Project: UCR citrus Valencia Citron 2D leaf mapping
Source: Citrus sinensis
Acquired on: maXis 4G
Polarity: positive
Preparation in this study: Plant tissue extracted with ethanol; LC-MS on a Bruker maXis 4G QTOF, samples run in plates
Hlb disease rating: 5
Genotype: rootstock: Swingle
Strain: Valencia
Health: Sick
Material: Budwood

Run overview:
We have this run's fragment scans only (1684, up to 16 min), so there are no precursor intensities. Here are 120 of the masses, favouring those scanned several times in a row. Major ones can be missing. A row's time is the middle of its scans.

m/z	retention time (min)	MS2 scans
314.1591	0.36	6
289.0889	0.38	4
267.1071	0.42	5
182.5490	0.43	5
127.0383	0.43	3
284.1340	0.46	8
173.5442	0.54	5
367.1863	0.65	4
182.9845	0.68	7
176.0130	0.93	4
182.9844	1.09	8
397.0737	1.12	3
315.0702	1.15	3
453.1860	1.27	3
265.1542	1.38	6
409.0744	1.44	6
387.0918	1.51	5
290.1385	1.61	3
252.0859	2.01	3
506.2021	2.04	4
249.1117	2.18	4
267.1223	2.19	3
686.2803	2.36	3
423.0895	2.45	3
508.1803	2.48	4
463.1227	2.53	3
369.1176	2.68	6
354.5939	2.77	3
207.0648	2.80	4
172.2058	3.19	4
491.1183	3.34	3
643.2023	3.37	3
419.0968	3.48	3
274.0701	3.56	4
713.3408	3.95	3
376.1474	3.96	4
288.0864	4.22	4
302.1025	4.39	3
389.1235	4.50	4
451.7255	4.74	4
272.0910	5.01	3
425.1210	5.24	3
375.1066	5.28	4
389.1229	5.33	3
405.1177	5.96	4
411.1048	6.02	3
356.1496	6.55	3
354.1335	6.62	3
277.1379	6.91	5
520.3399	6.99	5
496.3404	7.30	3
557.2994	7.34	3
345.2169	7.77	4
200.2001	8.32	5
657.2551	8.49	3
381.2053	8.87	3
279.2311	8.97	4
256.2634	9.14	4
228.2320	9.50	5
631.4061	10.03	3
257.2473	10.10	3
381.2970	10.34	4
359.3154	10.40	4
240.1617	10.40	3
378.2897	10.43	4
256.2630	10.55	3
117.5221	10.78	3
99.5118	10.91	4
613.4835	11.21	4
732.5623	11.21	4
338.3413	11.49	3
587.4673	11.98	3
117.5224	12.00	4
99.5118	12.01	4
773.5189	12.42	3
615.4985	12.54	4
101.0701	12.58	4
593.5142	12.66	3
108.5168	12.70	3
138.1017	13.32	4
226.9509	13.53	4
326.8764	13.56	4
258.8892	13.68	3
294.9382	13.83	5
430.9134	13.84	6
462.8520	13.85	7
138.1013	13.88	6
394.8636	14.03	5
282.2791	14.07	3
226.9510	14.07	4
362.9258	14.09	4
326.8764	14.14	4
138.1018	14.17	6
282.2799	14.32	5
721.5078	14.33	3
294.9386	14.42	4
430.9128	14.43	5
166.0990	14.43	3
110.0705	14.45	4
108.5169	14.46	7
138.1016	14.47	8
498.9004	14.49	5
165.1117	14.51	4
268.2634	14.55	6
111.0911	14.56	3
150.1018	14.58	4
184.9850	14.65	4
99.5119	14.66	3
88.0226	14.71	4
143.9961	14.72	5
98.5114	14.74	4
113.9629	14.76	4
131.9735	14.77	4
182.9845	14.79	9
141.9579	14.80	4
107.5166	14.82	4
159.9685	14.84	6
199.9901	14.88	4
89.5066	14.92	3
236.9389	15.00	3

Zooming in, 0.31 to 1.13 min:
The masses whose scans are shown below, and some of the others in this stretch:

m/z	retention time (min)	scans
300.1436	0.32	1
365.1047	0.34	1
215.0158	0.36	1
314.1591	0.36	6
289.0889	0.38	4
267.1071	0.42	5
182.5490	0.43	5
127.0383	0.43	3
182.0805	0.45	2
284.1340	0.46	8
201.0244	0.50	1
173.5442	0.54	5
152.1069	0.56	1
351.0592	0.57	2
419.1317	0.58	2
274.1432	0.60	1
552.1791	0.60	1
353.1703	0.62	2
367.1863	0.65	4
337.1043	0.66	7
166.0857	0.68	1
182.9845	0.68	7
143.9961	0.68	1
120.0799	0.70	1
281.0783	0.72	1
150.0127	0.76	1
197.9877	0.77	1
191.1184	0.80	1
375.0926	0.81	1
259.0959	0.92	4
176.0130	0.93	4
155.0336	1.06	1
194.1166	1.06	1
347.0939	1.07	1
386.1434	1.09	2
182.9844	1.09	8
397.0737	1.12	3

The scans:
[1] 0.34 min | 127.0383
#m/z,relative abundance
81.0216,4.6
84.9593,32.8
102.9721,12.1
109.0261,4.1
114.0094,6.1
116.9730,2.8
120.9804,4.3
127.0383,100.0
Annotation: Reads as inorganic or metal-containing ion. (p = 0.80)

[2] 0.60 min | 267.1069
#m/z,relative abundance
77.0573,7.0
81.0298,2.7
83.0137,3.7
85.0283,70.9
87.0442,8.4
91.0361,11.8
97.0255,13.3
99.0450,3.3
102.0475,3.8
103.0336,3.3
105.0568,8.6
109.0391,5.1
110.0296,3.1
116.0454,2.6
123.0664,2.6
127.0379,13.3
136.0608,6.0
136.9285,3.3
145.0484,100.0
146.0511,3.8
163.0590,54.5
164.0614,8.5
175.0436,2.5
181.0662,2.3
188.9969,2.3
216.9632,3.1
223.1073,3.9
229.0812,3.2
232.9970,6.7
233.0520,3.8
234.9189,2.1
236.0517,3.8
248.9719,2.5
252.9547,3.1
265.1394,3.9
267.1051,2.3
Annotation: Ion formula probably C10H19O8+. (p = 0.57).
Assigned peaks: m/z 85.0283 C4H5O2+; m/z 87.0442 C4H7O2+; m/z 127.0379 C6H7O3+; m/z 145.0484 C6H9O4+; m/z 163.0590 C6H11O5+; m/z 267.1051 C10H19O8+ precursor

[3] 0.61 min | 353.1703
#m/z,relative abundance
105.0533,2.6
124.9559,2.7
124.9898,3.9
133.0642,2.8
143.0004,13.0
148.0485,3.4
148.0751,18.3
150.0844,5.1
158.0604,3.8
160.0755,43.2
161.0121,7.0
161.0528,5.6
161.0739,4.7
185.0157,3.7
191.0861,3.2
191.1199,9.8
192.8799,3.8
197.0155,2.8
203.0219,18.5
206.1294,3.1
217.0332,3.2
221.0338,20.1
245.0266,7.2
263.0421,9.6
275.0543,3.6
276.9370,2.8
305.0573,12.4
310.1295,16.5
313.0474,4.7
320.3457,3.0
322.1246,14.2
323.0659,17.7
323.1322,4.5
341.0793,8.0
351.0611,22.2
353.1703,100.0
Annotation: Ion formula C17H25N2O6+; adduct and structure open. This scan alone may not settle the call.

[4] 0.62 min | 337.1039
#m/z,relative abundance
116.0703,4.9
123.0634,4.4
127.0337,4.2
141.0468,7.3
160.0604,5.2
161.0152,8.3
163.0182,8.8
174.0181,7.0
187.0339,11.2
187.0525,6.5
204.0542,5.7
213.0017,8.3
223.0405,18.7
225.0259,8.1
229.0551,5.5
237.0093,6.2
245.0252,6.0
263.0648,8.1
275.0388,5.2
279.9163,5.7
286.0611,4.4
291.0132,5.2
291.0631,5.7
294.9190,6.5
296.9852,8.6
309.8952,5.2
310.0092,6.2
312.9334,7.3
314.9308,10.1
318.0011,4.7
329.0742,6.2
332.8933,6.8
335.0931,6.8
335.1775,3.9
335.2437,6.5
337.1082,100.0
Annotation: Neutral losses: C2H6O to 291.0631. Fragments with one fitting formula: 116.0703 C5H10NO2+. Formula: undetermined. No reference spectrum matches.

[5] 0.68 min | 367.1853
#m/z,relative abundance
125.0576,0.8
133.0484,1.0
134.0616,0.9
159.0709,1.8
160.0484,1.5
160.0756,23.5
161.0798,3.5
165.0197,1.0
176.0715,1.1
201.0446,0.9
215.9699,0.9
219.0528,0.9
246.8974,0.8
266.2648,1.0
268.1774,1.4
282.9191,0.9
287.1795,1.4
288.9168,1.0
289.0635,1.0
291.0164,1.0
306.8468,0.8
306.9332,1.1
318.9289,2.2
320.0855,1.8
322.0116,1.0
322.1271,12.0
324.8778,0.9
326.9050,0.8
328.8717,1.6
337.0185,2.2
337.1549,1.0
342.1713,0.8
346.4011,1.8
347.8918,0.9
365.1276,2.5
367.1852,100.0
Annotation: Ion C18H27N2O6+, likely [M+H]+ of C18H26N2O6; structure open. This scan alone may not settle the call. (p = 0.93).
Ranked candidates for C18H26N2O6 [M+H]+: CN(C)CCc1c[nH]c2ccc(OC3OC(CO)C(O)C(O)C3O)cc12: 0.48; CN(C)CCc1c[nH]c2cc(OC3OC(CO)C(O)C(O)C3O)ccc12: 0.17; not listed: 0.35
Assigned peaks: m/z 133.0484 C5H9O4+; m/z 160.0756 C10H10NO+; m/z 176.0715 C10H10NO2+; m/z 322.1271 C16H20NO6+; m/z 367.1852 C18H27N2O6+ precursor

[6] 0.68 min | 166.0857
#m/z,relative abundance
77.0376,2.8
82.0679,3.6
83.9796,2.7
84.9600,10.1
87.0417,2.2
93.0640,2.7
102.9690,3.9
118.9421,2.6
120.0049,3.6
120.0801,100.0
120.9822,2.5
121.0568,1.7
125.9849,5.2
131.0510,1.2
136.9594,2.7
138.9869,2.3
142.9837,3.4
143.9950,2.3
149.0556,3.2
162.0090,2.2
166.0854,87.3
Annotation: [M+H]+ of C9H11NO2, probably Phenylalanine, NC(Cc1ccccc1)C(=O)O. (p = 0.82). Likely class: Carboxylic acids and derivatives. This scan alone may not settle the call.
Ranked candidates for C9H11NO2 [M+H]+: Phenylalanine, NC(Cc1ccccc1)C(=O)O: 0.82; not listed: 0.18
Assigned peaks: m/z 120.0801 C8H10N+ phenylalanine immonium; m/z 166.0854 C9H12NO2+ precursor

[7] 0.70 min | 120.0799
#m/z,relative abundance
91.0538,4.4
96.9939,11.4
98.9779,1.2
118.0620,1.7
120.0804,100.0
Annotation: Ion formula C8H10N+; adduct and structure open. This scan alone may not settle the call.

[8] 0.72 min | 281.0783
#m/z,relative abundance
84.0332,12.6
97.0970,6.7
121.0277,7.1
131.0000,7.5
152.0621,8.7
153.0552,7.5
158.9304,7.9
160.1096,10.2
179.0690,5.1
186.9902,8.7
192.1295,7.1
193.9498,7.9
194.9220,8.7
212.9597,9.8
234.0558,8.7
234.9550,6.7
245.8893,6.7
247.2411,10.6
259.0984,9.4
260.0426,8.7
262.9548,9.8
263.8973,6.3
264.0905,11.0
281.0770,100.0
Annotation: Ion formula C15H14NaO4+; adduct and structure open. This ion alone may not settle the call.

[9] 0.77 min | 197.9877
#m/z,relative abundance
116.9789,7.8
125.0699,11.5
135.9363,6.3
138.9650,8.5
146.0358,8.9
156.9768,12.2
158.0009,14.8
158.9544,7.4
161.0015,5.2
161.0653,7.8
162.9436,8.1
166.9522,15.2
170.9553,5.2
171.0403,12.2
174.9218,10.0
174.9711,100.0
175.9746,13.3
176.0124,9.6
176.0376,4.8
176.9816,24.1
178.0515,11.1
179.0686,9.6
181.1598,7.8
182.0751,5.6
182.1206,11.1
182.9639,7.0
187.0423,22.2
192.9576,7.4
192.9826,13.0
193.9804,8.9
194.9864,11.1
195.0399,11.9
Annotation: Reads as inorganic or metal-containing ion. This scan alone may not settle the call. (p = 0.78)

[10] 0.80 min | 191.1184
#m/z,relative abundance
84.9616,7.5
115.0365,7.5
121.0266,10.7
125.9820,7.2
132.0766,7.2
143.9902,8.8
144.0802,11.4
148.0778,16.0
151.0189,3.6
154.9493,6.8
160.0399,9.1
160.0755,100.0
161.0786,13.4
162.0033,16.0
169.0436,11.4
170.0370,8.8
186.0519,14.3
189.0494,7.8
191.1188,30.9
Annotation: Ion C11H15N2O+, likely [M+H]+ of C11H14N2O; structure open. (p = 0.87). Likely class: Indoles and derivatives.
Assigned peaks: m/z 144.0802 C10H10N+; m/z 160.0755 C10H10NO+; m/z 191.1188 C11H15N2O+ precursor

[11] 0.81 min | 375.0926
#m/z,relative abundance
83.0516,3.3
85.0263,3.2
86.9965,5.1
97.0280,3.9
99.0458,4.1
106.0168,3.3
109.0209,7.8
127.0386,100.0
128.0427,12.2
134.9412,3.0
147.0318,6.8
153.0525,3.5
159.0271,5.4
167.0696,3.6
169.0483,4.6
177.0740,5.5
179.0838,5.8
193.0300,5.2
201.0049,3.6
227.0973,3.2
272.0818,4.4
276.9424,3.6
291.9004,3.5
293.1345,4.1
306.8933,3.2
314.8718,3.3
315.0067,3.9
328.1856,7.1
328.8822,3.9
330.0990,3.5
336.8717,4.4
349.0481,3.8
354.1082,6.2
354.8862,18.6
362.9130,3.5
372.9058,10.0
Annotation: Ion formula probably C15H19O11+. This scan alone may not settle the call. (p = 0.82).
Assigned peaks: m/z 127.0386 C6H7O3+; m/z 169.0483 C8H9O4+; m/z 177.0740 C7H13O5+

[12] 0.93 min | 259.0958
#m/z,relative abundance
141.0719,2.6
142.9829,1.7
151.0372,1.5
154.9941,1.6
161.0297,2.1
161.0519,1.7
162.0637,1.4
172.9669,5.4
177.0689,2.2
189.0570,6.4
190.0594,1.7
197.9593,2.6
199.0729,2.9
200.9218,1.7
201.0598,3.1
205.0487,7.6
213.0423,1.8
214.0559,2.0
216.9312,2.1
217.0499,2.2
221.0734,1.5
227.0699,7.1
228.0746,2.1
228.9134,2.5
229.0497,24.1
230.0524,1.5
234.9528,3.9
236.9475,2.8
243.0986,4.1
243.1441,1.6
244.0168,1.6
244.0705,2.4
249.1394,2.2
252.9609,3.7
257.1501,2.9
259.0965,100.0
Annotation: Ion C15H15O4+, likely [M+H]+ of C15H14O4; structure open.

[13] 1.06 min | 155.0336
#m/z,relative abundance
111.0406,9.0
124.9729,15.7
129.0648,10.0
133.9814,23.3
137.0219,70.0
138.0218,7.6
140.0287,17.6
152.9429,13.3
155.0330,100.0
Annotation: Ion C7H7O4+, likely [M+H]+ of C7H6O4; structure open.

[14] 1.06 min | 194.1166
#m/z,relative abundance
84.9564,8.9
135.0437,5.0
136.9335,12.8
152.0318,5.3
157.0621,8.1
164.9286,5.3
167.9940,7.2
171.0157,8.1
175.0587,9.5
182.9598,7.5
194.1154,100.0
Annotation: Ion formula probably C11H16NO2+. This scan alone may not settle the call.

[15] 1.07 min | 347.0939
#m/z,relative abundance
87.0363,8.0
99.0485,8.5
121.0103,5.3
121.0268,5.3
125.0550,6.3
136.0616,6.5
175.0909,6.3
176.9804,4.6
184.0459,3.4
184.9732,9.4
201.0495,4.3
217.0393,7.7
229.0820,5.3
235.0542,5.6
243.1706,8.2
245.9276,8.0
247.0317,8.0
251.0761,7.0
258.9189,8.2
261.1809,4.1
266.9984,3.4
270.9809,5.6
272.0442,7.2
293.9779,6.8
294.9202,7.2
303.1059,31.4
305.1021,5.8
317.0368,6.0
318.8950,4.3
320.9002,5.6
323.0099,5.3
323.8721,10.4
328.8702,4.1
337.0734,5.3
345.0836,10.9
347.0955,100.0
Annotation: Ion formula probably C12H20NaO10+. This ion alone may not settle the call.

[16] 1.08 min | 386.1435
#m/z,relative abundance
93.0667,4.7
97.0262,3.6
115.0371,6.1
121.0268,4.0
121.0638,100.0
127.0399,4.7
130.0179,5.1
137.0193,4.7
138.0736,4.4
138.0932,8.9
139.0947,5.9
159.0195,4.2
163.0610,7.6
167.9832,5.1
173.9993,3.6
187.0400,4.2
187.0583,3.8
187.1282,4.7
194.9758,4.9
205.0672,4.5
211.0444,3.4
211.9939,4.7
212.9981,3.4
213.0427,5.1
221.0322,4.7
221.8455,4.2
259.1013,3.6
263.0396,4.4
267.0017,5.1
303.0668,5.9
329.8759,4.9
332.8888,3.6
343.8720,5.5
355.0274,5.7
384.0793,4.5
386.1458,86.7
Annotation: Ion formula C17H24NO9+; adduct and structure open. This scan alone may not settle the call. (p = 0.91).
Assigned peaks: m/z 121.0638 C8H9O+; m/z 127.0399 C6H7O3+; m/z 163.0610 C6H11O5+; m/z 187.0400 C11H7O3+; m/z 263.0396 C9H11O9+; m/z 386.1458 C17H24NO9+ precursor

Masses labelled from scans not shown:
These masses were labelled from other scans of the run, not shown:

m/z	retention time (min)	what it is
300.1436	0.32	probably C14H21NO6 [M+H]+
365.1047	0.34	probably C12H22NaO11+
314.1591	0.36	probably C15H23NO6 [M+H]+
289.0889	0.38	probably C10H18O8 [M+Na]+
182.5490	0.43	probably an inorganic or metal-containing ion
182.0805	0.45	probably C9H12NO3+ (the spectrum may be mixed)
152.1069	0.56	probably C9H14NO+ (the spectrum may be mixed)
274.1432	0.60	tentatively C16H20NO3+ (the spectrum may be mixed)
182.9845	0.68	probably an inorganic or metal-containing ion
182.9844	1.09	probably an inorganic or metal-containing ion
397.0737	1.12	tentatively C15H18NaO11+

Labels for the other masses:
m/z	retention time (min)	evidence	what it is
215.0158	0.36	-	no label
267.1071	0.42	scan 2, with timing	probably [M+H]+ of the molecule that gives 289.0889 (C10H18O8)
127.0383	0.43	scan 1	probably an inorganic or metal-containing ion
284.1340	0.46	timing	probably [M+NH4]+ of the molecule that gives 289.0889 (C10H18O8)
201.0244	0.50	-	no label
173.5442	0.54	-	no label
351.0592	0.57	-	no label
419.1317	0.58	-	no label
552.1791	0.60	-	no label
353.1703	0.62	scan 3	probably C17H25N2O6+
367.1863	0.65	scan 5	probably C18H26N2O6 [M+H]+
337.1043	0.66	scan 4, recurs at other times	no label (perhaps background, or a peak's tail)
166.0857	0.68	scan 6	likely Phenylalanine, C9H11NO2 [M+H]+
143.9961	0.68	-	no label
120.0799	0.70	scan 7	probably C8H10N+
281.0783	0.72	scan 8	probably C15H14NaO4+
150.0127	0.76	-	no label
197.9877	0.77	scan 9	probably an inorganic or metal-containing ion
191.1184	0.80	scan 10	probably C11H14N2O [M+H]+
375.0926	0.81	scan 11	tentatively C15H19O11+
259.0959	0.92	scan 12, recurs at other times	probably C15H14O4 [M+H]+ (perhaps background, or a peak's tail)
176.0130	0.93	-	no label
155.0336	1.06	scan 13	probably C7H6O4 [M+H]+
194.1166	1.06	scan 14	tentatively C11H16NO2+
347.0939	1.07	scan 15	tentatively C12H20NaO10+
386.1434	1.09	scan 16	probably C17H24NO9+

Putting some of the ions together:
- At 0.38 min, 3 masses probably come from one molecule, C10H18O8: 289.0889 [M+Na]+, 267.1071 [M+H]+ and 284.1340 [M+NH4]+.